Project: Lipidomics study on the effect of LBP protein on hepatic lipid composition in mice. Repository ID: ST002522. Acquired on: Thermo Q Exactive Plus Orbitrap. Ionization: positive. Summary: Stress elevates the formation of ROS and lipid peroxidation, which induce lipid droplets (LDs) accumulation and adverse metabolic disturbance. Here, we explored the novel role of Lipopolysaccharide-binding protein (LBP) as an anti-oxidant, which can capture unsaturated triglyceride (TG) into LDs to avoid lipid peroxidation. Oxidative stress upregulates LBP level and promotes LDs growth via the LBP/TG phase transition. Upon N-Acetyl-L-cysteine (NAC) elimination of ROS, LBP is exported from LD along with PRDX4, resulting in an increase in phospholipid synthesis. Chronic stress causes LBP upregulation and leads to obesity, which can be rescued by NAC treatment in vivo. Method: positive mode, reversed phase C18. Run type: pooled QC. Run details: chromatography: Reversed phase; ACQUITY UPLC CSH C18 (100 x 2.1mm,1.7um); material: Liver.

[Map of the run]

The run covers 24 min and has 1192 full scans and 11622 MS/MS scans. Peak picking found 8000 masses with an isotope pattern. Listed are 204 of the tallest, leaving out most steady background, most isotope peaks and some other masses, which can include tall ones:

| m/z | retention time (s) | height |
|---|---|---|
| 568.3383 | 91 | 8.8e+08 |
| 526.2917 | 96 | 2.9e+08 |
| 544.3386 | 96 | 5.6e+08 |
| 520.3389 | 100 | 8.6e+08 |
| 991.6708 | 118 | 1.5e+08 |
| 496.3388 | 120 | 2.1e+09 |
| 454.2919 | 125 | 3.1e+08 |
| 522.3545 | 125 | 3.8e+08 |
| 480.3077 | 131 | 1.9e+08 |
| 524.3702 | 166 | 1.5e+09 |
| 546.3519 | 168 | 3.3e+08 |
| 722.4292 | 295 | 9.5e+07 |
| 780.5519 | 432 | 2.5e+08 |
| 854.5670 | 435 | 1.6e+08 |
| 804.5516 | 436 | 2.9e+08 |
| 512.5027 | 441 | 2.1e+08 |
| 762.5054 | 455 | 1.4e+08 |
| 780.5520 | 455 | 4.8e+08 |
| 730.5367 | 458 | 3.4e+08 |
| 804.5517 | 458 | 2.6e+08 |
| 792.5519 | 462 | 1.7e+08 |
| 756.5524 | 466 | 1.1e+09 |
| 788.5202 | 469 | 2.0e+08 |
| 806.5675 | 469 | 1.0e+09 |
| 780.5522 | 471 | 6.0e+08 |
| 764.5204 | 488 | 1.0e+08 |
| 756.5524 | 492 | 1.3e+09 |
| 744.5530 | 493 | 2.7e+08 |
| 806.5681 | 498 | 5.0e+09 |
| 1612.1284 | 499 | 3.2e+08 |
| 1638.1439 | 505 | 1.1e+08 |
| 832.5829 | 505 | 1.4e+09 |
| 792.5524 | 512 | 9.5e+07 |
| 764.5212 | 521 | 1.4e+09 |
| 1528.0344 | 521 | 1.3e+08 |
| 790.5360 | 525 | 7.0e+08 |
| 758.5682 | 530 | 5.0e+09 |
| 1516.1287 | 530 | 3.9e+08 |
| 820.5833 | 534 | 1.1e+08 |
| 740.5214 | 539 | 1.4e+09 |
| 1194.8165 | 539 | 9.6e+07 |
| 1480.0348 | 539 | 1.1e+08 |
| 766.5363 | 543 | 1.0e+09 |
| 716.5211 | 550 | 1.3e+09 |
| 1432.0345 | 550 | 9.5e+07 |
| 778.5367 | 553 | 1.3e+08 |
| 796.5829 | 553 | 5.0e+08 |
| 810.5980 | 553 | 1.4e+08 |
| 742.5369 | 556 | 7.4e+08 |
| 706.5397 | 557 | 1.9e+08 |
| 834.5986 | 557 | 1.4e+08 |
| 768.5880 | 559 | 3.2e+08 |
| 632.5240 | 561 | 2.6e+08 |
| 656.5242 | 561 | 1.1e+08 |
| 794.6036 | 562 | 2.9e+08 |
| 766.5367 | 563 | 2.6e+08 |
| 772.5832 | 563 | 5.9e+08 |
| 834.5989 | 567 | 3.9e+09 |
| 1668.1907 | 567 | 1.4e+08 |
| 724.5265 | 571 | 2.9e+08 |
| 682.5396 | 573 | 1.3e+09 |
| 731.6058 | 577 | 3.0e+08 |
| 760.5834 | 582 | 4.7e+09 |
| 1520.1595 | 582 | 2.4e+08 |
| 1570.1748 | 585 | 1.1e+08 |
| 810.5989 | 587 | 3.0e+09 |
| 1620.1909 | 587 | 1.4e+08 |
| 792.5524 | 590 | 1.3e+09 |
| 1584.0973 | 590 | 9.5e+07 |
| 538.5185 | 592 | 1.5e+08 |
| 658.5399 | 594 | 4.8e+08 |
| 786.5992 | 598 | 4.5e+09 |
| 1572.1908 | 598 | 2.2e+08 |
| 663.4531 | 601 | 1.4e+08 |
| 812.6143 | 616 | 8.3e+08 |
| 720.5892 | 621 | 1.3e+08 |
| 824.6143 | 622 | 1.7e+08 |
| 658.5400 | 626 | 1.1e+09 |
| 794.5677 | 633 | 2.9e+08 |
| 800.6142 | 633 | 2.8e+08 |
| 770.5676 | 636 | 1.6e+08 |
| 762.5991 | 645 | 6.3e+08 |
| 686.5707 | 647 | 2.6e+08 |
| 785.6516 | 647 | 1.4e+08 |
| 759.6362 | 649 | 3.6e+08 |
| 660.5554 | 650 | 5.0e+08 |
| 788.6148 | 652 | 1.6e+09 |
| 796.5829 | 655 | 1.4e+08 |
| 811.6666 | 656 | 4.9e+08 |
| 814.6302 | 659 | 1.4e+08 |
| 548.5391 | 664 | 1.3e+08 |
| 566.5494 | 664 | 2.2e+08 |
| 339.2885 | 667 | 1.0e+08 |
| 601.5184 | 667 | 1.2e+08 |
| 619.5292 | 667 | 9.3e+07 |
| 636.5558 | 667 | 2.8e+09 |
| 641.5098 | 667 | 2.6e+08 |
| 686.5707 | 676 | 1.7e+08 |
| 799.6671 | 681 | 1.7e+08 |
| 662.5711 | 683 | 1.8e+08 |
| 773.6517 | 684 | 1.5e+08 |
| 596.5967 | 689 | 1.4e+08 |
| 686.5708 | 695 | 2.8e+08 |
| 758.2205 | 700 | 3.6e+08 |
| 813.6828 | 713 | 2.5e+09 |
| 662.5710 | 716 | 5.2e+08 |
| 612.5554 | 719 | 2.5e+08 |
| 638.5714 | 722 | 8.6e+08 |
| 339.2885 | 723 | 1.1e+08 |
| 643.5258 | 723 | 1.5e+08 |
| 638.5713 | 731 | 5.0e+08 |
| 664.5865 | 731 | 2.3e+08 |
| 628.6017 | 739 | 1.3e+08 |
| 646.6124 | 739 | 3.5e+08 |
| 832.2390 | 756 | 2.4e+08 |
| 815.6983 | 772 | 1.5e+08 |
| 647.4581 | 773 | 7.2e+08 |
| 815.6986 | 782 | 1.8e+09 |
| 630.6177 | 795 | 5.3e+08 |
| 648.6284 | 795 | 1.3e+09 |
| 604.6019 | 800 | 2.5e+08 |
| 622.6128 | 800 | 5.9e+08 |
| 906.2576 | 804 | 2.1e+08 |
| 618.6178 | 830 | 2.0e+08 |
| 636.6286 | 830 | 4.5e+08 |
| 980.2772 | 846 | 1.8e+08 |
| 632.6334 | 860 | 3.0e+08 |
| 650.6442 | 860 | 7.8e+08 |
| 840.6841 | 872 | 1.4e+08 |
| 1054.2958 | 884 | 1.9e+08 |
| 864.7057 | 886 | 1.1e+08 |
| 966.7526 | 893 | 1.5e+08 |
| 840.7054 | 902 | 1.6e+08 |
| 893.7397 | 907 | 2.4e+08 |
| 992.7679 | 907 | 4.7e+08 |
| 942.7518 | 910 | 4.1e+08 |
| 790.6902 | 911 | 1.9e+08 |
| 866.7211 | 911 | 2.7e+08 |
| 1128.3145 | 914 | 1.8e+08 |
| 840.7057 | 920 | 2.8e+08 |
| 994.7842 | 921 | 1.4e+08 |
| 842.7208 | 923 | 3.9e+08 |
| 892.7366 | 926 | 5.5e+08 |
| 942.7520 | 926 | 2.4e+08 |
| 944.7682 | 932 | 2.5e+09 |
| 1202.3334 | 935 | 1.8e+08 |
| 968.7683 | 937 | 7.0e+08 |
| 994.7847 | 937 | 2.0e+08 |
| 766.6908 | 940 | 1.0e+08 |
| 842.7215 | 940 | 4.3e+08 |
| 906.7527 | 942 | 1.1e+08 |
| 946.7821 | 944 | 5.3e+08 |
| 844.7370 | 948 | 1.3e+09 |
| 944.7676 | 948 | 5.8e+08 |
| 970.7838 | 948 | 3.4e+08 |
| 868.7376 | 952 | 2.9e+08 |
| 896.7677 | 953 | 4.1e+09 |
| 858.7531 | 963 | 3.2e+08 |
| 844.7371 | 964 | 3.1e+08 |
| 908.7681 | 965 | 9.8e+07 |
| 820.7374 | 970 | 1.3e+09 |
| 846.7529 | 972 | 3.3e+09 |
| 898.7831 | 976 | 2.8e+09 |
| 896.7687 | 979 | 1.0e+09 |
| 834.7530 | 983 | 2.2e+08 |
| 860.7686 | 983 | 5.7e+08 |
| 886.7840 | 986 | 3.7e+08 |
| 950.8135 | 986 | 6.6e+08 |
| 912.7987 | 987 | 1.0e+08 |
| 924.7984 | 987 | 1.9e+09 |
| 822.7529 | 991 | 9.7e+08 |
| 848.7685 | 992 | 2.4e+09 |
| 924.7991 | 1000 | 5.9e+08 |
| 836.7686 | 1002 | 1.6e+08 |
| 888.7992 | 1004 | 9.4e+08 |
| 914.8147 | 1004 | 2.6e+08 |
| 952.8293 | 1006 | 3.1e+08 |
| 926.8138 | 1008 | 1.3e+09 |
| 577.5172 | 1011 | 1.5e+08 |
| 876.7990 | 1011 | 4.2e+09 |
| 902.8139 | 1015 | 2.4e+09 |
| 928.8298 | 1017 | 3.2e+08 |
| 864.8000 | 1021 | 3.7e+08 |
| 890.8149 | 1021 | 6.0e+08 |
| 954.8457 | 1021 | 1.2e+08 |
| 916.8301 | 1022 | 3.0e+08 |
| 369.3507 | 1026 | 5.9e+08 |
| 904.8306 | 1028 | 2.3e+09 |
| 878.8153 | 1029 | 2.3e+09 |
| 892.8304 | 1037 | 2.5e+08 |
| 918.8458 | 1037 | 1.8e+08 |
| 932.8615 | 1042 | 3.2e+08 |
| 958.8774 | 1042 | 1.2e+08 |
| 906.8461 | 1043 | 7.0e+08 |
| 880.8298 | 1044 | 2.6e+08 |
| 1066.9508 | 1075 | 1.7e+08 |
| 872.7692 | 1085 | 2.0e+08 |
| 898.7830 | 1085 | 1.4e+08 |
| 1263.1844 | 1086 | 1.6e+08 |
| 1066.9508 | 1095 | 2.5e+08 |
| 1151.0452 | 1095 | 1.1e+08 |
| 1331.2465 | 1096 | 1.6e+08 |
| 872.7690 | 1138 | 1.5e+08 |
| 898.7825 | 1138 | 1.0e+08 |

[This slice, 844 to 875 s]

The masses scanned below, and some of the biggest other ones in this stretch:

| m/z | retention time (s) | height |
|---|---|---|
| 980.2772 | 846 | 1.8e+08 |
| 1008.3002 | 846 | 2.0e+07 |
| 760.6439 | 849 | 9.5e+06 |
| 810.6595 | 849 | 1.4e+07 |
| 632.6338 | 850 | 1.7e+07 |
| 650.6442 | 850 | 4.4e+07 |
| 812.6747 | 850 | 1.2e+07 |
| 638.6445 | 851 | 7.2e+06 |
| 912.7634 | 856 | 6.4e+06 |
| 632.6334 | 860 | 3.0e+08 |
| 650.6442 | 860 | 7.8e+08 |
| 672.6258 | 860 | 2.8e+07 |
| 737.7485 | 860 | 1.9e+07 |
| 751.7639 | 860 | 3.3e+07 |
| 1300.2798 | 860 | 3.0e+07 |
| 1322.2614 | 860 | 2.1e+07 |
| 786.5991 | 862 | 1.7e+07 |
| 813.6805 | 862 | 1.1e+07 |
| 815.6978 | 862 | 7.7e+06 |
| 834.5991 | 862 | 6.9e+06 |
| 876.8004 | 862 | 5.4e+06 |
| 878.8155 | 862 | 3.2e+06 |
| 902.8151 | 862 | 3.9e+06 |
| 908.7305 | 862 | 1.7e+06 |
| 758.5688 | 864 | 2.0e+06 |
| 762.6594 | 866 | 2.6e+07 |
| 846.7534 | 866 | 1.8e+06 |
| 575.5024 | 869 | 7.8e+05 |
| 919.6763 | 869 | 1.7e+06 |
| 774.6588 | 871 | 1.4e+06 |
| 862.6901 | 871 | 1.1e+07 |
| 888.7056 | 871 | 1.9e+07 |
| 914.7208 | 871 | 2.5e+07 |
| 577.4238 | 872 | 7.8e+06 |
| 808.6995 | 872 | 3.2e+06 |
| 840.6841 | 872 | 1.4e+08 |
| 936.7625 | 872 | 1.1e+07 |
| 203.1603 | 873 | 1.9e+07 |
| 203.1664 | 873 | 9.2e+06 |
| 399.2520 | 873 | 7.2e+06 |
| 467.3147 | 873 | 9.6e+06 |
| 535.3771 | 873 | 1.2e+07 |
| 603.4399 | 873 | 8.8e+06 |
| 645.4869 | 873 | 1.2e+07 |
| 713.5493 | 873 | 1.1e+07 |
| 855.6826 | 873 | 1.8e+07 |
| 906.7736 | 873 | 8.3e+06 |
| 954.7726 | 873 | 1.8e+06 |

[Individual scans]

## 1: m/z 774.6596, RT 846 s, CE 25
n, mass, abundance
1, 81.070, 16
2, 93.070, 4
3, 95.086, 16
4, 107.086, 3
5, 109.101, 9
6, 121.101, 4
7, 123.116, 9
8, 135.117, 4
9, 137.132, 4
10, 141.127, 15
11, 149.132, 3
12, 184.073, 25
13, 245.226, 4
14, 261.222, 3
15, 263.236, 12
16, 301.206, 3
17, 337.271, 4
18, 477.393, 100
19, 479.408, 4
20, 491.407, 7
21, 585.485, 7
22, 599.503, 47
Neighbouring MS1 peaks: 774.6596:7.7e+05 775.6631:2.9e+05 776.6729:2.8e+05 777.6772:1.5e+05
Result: [M+NH4]+ of TG 45:4, C48H84O6 (rule-based lipid annotation).
Assigned peaks: m/z 81.070 C6H9+; m/z 93.070 C7H9+; m/z 95.086 C7H11+; m/z 109.101 C8H13+; m/z 121.101 C9H13+; m/z 123.116 C9H15+; m/z 135.117 C10H15+; m/z 141.127 C9H17O+; m/z 245.226 C18H29+; m/z 477.393 C30H53O4+; m/z 599.503 C39H67O4+

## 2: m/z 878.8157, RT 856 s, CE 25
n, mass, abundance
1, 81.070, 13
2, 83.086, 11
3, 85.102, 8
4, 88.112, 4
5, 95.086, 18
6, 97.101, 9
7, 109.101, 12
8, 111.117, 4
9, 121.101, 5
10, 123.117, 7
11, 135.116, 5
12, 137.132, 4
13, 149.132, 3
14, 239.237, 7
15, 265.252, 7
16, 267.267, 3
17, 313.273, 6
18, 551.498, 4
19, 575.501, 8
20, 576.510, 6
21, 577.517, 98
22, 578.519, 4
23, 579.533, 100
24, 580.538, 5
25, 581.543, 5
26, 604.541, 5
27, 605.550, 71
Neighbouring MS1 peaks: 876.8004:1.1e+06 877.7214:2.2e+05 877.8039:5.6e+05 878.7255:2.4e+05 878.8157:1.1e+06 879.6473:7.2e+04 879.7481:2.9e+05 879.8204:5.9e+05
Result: Level 3: TG 52:1 | C55H104O6 | [M+NH4]+.
Assigned peaks: m/z 81.070 C6H9+; m/z 83.086 C6H11+; m/z 85.102 C6H13+; m/z 88.112 C5H14N+; m/z 95.086 C7H11+; m/z 97.101 C7H13+; m/z 109.101 C8H13+; m/z 121.101 C9H13+; m/z 123.117 C9H15+; m/z 135.116 C10H15+; m/z 239.237 C16H31O+; m/z 265.252 C18H33O+; m/z 579.533 C37H71O4+; m/z 605.550 C39H73O4+

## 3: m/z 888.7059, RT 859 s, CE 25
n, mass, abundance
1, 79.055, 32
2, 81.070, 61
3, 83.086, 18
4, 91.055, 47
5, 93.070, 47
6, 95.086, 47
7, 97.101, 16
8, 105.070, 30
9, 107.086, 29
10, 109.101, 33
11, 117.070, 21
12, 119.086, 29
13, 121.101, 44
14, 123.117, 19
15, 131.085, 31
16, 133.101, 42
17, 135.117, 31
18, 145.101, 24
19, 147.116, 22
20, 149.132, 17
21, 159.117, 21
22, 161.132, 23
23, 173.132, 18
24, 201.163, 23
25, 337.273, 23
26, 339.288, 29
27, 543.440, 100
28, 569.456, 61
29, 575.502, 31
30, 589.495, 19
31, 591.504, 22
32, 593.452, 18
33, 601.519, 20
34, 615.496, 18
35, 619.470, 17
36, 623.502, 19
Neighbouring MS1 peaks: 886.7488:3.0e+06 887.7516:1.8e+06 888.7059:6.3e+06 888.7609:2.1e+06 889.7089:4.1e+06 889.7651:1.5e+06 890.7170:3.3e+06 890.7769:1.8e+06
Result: Composition C57H94NO6+; not identified further. Confidence 0.99.
Assigned peaks: m/z 79.055 C6H7+; m/z 81.070 C6H9+; m/z 83.086 C6H11+; m/z 91.055 C7H7+; m/z 93.070 C7H9+; m/z 95.086 C7H11+; m/z 97.101 C7H13+; m/z 105.070 C8H9+; m/z 107.086 C8H11+; m/z 109.101 C8H13+; m/z 117.070 C9H9+; m/z 119.086 C9H11+; m/z 121.101 C9H13+; m/z 123.117 C9H15+; m/z 131.085 C10H11+; m/z 133.101 C10H13+; m/z 135.117 C10H15+; m/z 145.101 C11H13+; m/z 147.116 C11H15+; m/z 149.132 C11H17+; m/z 159.117 C12H15+; m/z 161.132 C12H17+; m/z 173.132 C13H17+; m/z 201.163 C15H21+; m/z 337.273 C21H37O3+; m/z 543.440 C35H59O4+; m/z 569.456 C37H61O4+; m/z 575.502 C37H67O4+; m/z 591.504 C40H65NO2+•; m/z 601.519 C39H69O4+; m/z 623.502 C41H67O4+

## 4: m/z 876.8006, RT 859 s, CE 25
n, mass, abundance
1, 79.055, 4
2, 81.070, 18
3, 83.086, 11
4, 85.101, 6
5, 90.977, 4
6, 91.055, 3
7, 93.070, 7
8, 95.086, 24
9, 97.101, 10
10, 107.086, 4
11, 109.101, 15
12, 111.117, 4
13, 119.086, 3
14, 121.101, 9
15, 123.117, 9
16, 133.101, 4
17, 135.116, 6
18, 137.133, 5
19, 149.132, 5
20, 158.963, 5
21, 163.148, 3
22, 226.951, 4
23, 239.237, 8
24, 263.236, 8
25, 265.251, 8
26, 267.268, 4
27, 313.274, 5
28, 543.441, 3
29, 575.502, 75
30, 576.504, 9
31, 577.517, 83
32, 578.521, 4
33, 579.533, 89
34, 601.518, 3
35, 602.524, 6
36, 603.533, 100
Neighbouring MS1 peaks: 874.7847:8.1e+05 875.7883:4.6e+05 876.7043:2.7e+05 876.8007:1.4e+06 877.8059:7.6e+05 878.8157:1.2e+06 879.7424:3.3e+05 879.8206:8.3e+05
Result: Lipid: TG 52:2 (C55H102O6, [M+NH4]+).
Assigned peaks: m/z 79.055 C6H7+; m/z 81.070 C6H9+; m/z 83.086 C6H11+; m/z 85.101 C6H13+; m/z 93.070 C7H9+; m/z 95.086 C7H11+; m/z 97.101 C7H13+; m/z 109.101 C8H13+; m/z 111.117 C8H15+; m/z 121.101 C9H13+; m/z 123.117 C9H15+; m/z 133.101 C10H13+; m/z 135.116 C10H15+; m/z 137.133 C10H17+; m/z 149.132 C11H17+; m/z 239.237 C16H31O+; m/z 267.268 C18H35O+; m/z 313.274 C19H37O3+; m/z 575.502 C37H67O4+; m/z 603.533 C39H71O4+

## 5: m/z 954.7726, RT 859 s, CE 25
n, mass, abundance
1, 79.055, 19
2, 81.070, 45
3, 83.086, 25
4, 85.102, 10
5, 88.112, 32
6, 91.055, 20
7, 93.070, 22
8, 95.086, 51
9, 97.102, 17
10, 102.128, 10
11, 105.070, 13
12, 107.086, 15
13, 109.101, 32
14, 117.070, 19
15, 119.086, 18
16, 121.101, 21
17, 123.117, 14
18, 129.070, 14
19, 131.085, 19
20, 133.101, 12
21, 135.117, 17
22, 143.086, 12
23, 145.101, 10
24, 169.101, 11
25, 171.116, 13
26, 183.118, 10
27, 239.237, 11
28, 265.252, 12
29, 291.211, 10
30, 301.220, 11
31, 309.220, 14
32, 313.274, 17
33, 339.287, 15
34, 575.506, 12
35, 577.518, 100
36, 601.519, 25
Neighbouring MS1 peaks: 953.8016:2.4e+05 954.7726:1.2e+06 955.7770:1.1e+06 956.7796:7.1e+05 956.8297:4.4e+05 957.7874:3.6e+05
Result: Composition C57H105NNaO8+; not identified further. Another ion of the same compound would help confirm this. Confidence 0.93.
Assigned peaks: m/z 79.055 C6H7+; m/z 81.070 C6H9+; m/z 83.086 C6H11+; m/z 85.102 C6H13+; m/z 88.112 C5H14N+; m/z 91.055 C7H7+; m/z 93.070 C7H9+; m/z 95.086 C7H11+; m/z 97.102 C7H13+; m/z 102.128 C6H16N+; m/z 105.070 C8H9+; m/z 107.086 C8H11+; m/z 109.101 C8H13+; m/z 117.070 C9H9+; m/z 119.086 C9H11+; m/z 121.101 C9H13+; m/z 123.117 C9H15+; m/z 129.070 C10H9+; m/z 131.085 C10H11+; m/z 133.101 C10H13+; m/z 135.117 C10H15+; m/z 143.086 C11H11+; m/z 145.101 C11H13+; m/z 169.101 C13H13+; m/z 183.118 C14H15+; m/z 239.237 C16H31O+; m/z 265.252 C18H33O+; m/z 291.211 C22H27+; m/z 309.220 C20H30NaO+; m/z 313.274 C19H37O3+; m/z 339.287 C19H40NaO3+; m/z 575.506 C37H67O4+

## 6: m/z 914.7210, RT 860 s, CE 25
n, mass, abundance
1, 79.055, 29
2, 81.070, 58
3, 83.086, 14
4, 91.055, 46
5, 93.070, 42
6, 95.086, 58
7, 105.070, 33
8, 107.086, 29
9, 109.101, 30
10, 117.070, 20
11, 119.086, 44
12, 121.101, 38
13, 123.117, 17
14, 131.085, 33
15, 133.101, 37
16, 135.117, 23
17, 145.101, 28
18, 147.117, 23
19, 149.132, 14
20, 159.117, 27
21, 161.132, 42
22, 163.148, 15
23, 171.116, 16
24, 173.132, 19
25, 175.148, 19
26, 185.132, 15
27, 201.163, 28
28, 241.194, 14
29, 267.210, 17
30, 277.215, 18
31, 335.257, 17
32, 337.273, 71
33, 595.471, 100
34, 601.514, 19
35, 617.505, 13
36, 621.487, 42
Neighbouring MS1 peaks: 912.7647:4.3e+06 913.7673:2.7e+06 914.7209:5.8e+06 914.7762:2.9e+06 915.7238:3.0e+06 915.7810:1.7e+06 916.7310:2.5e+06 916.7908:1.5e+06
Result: Ion C59H96NO6+, likely [M+NH4]+ of C59H92O6; structure open. Confidence 0.96. Likely class: Glycerolipids.
Assigned peaks: m/z 79.055 C6H7+; m/z 81.070 C6H9+; m/z 83.086 C6H11+; m/z 91.055 C7H7+; m/z 93.070 C7H9+; m/z 95.086 C7H11+; m/z 105.070 C8H9+; m/z 107.086 C8H11+; m/z 109.101 C8H13+; m/z 117.070 C9H9+; m/z 119.086 C9H11+; m/z 121.101 C9H13+; m/z 123.117 C9H15+; m/z 131.085 C10H11+; m/z 133.101 C10H13+; m/z 135.117 C10H15+; m/z 145.101 C11H13+; m/z 147.117 C11H15+; m/z 149.132 C11H17+; m/z 159.117 C12H15+; m/z 161.132 C12H17+; m/z 163.148 C12H19+; m/z 171.116 C13H15+; m/z 173.132 C13H17+; m/z 175.148 C13H19+; m/z 185.132 C14H17+; m/z 201.163 C15H21+; m/z 267.210 C20H27+; m/z 277.215 C18H29O2+; m/z 595.471 C39H63O4+; m/z 617.505 C38H67NO5+•; m/z 621.487 C41H65O4+

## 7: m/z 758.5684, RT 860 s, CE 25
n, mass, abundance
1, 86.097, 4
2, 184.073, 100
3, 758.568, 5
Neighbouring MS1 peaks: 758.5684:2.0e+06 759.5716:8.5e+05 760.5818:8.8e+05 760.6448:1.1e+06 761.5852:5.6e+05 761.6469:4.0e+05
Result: [M+H]+ of PC 34:2, C42H80NO8P. Confidence 0.99.
Assigned peaks: m/z 184.073 C5H15NO4P+; m/z 758.568 C42H81NO8P+ precursor

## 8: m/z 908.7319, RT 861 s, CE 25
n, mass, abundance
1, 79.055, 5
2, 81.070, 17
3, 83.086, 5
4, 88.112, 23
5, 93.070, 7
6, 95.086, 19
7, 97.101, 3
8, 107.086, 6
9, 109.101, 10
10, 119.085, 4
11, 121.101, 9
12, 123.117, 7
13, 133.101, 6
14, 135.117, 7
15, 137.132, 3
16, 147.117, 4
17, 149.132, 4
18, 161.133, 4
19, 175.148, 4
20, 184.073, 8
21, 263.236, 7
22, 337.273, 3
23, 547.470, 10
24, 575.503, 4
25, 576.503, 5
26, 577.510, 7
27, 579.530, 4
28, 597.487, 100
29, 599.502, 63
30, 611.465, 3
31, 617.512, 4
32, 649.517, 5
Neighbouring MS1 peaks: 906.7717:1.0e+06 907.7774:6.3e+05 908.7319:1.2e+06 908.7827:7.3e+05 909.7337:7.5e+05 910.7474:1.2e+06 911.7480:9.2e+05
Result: Ion formula probably C57H98NO7+. Confidence 0.76.
Assigned peaks: m/z 79.055 C6H7+; m/z 81.070 C6H9+; m/z 83.086 C6H11+; m/z 93.070 C7H9+; m/z 95.086 C7H11+; m/z 107.086 C8H11+; m/z 109.101 C8H13+; m/z 121.101 C9H13+; m/z 123.117 C9H15+; m/z 133.101 C10H13+; m/z 135.117 C10H15+; m/z 147.117 C11H15+; m/z 149.132 C11H17+; m/z 161.133 C12H17+; m/z 597.487 C39H65O4+; m/z 599.502 C39H67O4+

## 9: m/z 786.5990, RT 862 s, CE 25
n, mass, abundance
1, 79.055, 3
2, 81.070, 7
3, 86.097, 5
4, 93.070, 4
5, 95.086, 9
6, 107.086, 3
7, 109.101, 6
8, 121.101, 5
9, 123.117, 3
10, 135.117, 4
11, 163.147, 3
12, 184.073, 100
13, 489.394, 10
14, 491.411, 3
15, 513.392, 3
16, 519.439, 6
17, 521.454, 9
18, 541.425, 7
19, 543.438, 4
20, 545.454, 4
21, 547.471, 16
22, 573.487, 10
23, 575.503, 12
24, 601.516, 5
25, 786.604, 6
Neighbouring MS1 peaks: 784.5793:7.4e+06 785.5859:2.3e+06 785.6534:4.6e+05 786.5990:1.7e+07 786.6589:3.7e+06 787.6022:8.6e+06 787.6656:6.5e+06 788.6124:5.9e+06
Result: [M+H]+ of PC 36:2, C44H84NO8P (rule-based lipid annotation). Only the total of carbons and double bonds is known.
Assigned peaks: m/z 81.070 C6H9+; m/z 86.097 C5H12N+; m/z 93.070 C7H9+; m/z 95.086 C7H11+; m/z 109.101 C8H13+; m/z 121.101 C9H13+; m/z 135.117 C10H15+; m/z 184.073 C5H15NO4P+; m/z 489.394 C31H53O4+; m/z 541.425 C28H62O7P+; m/z 547.471 C35H63O4+; m/z 573.487 C37H65O4+; m/z 575.503 C37H67O4+; m/z 786.604 C44H85NO8P+ precursor

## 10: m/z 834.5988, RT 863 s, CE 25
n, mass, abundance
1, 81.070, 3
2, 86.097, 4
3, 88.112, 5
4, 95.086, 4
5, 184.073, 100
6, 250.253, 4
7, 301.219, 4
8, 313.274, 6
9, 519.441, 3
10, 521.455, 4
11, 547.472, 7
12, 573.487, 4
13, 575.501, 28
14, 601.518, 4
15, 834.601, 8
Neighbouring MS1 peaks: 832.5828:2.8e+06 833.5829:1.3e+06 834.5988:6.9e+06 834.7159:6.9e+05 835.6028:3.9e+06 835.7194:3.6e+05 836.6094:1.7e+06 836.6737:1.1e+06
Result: [M+H]+ of PC 40:6, C48H84NO8P (rule-based lipid annotation).
Assigned peaks: m/z 86.097 C5H12N+; m/z 88.112 C5H14N+; m/z 95.086 C7H11+; m/z 184.073 C5H15NO4P+; m/z 250.253 C17H32N+; m/z 313.274 C19H37O3+; m/z 547.472 C35H63O4+; m/z 834.601 C48H85NO8P+ precursor

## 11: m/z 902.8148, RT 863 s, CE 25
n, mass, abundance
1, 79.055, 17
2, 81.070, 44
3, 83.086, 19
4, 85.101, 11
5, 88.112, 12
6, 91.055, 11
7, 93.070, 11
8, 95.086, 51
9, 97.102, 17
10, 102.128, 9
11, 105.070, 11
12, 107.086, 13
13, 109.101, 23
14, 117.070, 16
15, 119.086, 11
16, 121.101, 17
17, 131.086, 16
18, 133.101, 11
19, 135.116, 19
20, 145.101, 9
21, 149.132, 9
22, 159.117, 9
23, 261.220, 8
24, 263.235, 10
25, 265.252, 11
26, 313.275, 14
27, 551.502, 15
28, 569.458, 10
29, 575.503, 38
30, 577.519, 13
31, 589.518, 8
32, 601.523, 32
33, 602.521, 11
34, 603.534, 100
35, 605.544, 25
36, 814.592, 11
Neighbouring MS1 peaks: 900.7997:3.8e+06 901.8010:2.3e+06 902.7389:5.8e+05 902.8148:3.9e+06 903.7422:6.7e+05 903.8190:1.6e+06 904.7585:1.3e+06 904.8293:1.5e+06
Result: Composition C57H108NO6+; not identified further. Confidence 0.99.
Assigned peaks: m/z 79.055 C6H7+; m/z 81.070 C6H9+; m/z 83.086 C6H11+; m/z 85.101 C6H13+; m/z 91.055 C7H7+; m/z 93.070 C7H9+; m/z 95.086 C7H11+; m/z 97.102 C7H13+; m/z 105.070 C8H9+; m/z 107.086 C8H11+; m/z 109.101 C8H13+; m/z 117.070 C9H9+; m/z 119.086 C9H11+; m/z 121.101 C9H13+; m/z 131.086 C10H11+; m/z 133.101 C10H13+; m/z 135.116 C10H15+; m/z 145.101 C11H13+; m/z 149.132 C11H17+; m/z 159.117 C12H15+; m/z 313.275 C19H37O3+; m/z 551.502 C35H67O4+; m/z 575.503 C37H67O4+; m/z 577.519 C37H69O4+; m/z 589.518 C38H69O4+; m/z 603.534 C39H71O4+

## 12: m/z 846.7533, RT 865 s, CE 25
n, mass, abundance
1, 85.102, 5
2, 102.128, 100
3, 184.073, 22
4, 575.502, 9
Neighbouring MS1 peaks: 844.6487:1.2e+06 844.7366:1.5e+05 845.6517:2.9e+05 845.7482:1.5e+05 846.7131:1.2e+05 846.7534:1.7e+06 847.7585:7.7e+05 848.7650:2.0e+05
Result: Composition C53H100NO6+; not identified further. Confidence 0.98.
Assigned peaks: m/z 85.102 C6H13+; m/z 575.502 C37H67O4+

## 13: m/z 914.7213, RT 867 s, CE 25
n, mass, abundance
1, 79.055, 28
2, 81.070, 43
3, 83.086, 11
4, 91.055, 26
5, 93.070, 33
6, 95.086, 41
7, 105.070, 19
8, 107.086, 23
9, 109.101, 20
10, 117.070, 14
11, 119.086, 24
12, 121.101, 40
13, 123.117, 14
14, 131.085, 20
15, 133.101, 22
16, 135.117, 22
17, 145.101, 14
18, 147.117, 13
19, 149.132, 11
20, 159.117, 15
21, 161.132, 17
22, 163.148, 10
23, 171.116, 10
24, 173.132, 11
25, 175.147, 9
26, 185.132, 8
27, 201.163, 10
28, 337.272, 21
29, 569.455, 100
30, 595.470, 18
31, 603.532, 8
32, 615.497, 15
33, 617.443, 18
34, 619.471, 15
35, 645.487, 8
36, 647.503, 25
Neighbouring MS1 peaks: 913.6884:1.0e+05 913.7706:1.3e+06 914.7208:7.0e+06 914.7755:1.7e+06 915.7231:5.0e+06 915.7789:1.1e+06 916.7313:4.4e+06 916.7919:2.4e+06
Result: Ion C59H96NO6+, likely [M+NH4]+ of C59H92O6; structure open. Confidence 0.99. Likely class: Glycerolipids.
Assigned peaks: m/z 79.055 C6H7+; m/z 81.070 C6H9+; m/z 83.086 C6H11+; m/z 91.055 C7H7+; m/z 93.070 C7H9+; m/z 95.086 C7H11+; m/z 105.070 C8H9+; m/z 107.086 C8H11+; m/z 109.101 C8H13+; m/z 117.070 C9H9+; m/z 119.086 C9H11+; m/z 121.101 C9H13+; m/z 123.117 C9H15+; m/z 131.085 C10H11+; m/z 133.101 C10H13+; m/z 135.117 C10H15+; m/z 145.101 C11H13+; m/z 147.117 C11H15+; m/z 149.132 C11H17+; m/z 159.117 C12H15+; m/z 161.132 C12H17+; m/z 163.148 C12H19+; m/z 171.116 C13H15+; m/z 173.132 C13H17+; m/z 185.132 C14H17+; m/z 569.455 C37H61O4+; m/z 615.497 C39H67O5+; m/z 617.443 C40H59NO4+•; m/z 619.471 C41H63O4+; m/z 645.487 C43H65O4+; m/z 647.503 C43H67O4+

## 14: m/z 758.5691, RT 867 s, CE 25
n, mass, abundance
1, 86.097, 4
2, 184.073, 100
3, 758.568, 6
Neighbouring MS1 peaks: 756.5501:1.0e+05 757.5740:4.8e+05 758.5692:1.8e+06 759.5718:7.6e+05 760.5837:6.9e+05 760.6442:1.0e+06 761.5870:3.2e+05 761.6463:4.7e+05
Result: [M+H]+ of PC 34:2, C42H80NO8P. Confidence 0.99.
Assigned peaks: m/z 184.073 C5H15NO4P+; m/z 758.568 C42H81NO8P+ precursor

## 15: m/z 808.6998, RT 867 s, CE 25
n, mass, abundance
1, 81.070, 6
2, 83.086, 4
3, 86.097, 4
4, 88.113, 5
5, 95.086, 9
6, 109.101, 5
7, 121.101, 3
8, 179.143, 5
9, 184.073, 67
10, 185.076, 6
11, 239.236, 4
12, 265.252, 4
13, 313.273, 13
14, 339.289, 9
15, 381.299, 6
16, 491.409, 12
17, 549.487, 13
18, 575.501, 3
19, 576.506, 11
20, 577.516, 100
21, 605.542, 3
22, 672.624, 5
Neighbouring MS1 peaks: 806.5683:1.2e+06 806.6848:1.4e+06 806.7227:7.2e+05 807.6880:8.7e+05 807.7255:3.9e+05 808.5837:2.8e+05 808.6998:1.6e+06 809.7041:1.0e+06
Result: By mass alone: 95.086 C7H11+, 81.070 C6H9+.

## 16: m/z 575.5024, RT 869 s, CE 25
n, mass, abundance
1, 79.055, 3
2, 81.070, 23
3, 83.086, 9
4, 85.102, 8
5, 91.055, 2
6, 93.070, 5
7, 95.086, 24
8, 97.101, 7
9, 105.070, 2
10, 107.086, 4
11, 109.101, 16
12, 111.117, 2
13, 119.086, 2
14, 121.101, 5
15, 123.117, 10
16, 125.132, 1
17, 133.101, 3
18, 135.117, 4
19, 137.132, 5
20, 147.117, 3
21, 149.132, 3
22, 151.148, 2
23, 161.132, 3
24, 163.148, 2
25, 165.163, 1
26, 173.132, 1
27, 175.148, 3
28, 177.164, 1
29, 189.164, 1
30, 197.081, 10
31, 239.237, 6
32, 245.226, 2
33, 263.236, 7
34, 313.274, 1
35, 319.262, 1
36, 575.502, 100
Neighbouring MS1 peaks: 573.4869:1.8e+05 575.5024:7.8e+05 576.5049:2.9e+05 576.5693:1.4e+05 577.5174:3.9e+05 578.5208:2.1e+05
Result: Composition C37H67O4+; not identified further. Confidence 1.00. Likely class: Glycerolipids.
Assigned peaks: m/z 79.055 C6H7+; m/z 81.070 C6H9+; m/z 83.086 C6H11+; m/z 85.102 C6H13+; m/z 91.055 C7H7+; m/z 93.070 C7H9+; m/z 95.086 C7H11+; m/z 97.101 C7H13+; m/z 105.070 C8H9+; m/z 107.086 C8H11+; m/z 109.101 C8H13+; m/z 111.117 C8H15+; m/z 119.086 C9H11+; m/z 121.101 C9H13+; m/z 123.117 C9H15+; m/z 125.132 C9H17+; m/z 133.101 C10H13+; m/z 135.117 C10H15+; m/z 137.132 C10H17+; m/z 147.117 C11H15+; m/z 149.132 C11H17+; m/z 151.148 C11H19+; m/z 161.132 C12H17+; m/z 163.148 C12H19+; m/z 165.163 C12H21+; m/z 173.132 C13H17+; m/z 175.148 C13H19+; m/z 177.164 C13H21+; m/z 189.164 C14H21+; m/z 197.081 C10H13O4+; m/z 239.237 C16H31O+; m/z 245.226 C18H29+; m/z 313.274 C19H37O3+; m/z 319.262 C21H35O2+; m/z 575.502 C37H67O4+ precursor

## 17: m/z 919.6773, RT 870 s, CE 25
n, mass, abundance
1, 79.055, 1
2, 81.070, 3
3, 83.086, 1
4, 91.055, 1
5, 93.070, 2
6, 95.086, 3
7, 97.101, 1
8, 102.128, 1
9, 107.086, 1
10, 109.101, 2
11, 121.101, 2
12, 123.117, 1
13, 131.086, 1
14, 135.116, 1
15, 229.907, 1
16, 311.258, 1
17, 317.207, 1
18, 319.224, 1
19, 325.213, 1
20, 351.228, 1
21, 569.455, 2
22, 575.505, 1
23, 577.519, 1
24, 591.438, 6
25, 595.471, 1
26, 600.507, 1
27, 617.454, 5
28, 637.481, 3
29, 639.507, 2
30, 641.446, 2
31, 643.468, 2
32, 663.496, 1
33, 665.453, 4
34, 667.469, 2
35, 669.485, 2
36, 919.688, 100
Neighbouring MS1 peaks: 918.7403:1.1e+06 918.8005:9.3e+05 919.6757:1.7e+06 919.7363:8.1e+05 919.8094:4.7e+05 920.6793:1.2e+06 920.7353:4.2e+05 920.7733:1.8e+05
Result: Comes out with scan 6, and together they fit one molecule, C59H92O6, as [M+NH4]+ there and [M+Na]+ here. So this ion is probably C59H92NaO6+.
Assigned peaks: m/z 79.055 C6H7+; m/z 81.070 C6H9+; m/z 83.086 C6H11+; m/z 91.055 C7H7+; m/z 93.070 C7H9+; m/z 95.086 C7H11+; m/z 97.101 C7H13+; m/z 107.086 C8H11+; m/z 109.101 C8H13+; m/z 121.101 C9H13+; m/z 123.117 C9H15+; m/z 131.086 C10H11+; m/z 135.116 C10H15+; m/z 311.258 C19H35O3+; m/z 319.224 C18H32NaO3+; m/z 575.505 C37H67O4+; m/z 591.438 C37H60NaO4+; m/z 617.454 C39H62NaO4+; m/z 637.481 C39H66NaO5+; m/z 643.468 C41H64NaO4+; m/z 663.496 C41H68NaO5+; m/z 665.453 C43H62NaO4+; m/z 667.469 C43H64NaO4+; m/z 669.485 C43H66NaO4+; m/z 919.688 C59H92NaO6+ precursor

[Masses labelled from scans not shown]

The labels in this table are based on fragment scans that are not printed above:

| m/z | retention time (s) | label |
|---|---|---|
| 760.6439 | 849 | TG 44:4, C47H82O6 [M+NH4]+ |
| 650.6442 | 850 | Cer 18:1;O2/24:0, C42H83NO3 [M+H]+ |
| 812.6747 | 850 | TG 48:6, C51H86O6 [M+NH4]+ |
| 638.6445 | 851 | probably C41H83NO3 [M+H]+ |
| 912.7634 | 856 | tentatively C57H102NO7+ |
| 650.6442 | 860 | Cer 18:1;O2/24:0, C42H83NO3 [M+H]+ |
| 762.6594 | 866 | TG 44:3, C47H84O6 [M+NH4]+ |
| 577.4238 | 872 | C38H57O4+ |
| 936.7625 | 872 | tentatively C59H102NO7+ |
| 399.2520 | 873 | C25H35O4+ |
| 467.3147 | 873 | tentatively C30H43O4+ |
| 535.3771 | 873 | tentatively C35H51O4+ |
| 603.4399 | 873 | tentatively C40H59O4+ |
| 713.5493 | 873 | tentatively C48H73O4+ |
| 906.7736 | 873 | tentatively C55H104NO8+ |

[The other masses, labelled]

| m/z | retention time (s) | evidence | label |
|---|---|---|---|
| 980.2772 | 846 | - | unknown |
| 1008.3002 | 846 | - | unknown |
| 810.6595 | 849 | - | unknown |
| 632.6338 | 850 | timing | probably [M+H-H2O]+ of the molecule that gives 650.6442 (Cer 18:1;O2/24:0) |
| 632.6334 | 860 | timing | probably [M+H-H2O]+ of the molecule that gives 650.6442 (Cer 18:1;O2/24:0) |
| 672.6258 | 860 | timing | probably [M+Na]+ of the molecule that gives 650.6442 (Cer 18:1;O2/24:0) |
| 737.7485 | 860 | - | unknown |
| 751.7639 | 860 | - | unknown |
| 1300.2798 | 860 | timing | probably [2M+H]+ of the molecule that gives 650.6442 (Cer 18:1;O2/24:0) |
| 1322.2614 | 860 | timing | probably [2M+Na]+ of the molecule that gives 650.6442 (Cer 18:1;O2/24:0) |
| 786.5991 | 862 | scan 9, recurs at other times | PC 36:2, C44H84NO8P [M+H]+ (perhaps background, or a peak's tail) |
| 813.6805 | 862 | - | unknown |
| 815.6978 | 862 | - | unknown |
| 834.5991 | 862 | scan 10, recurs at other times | PC 40:6, C48H84NO8P [M+H]+ (perhaps background, or a peak's tail) |
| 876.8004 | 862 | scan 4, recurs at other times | TG 52:2, C55H102O6 [M+NH4]+ (perhaps background, or a peak's tail) |
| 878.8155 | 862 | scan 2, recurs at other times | TG 52:1, C55H104O6 [M+NH4]+ (perhaps background, or a peak's tail) |
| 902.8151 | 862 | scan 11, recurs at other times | C57H108NO6+ (perhaps background, or a peak's tail) |
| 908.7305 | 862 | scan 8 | tentatively C57H98NO7+ |
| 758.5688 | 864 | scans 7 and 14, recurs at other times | PC 34:2, C42H80NO8P [M+H]+ (perhaps background, or a peak's tail) |
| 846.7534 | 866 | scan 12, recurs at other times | C53H100NO6+ (perhaps background, or a peak's tail) |
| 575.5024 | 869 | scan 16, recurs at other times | C37H67O4+ (perhaps background, or a peak's tail) |
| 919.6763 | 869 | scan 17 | tentatively C59H92NaO6+ |
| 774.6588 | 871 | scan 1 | TG 45:4, C48H84O6 [M+NH4]+ |
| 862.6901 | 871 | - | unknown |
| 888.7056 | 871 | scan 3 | C57H94NO6+ |
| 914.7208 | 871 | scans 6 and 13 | probably C59H92O6 [M+NH4]+ |
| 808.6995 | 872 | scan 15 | unknown |
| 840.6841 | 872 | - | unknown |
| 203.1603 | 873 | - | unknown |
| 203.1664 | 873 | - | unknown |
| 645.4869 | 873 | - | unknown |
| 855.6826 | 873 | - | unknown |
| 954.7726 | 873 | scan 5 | probably C57H105NNaO8+ |

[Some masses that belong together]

- At 850 s, 2 masses probably come from one molecule, Cer 18:1;O2/24:0 (C42H83NO3): 650.6442 [M+H]+ and 632.6338 [M+H-H2O]+.
- At 860 s, 5 masses probably come from one molecule, Cer 18:1;O2/24:0 (C42H83NO3): 650.6442 [M+H]+, 672.6258 [M+Na]+, 632.6334 [M+H-H2O]+, 1300.2798 [2M+H]+ and 1322.2614 [2M+Na]+.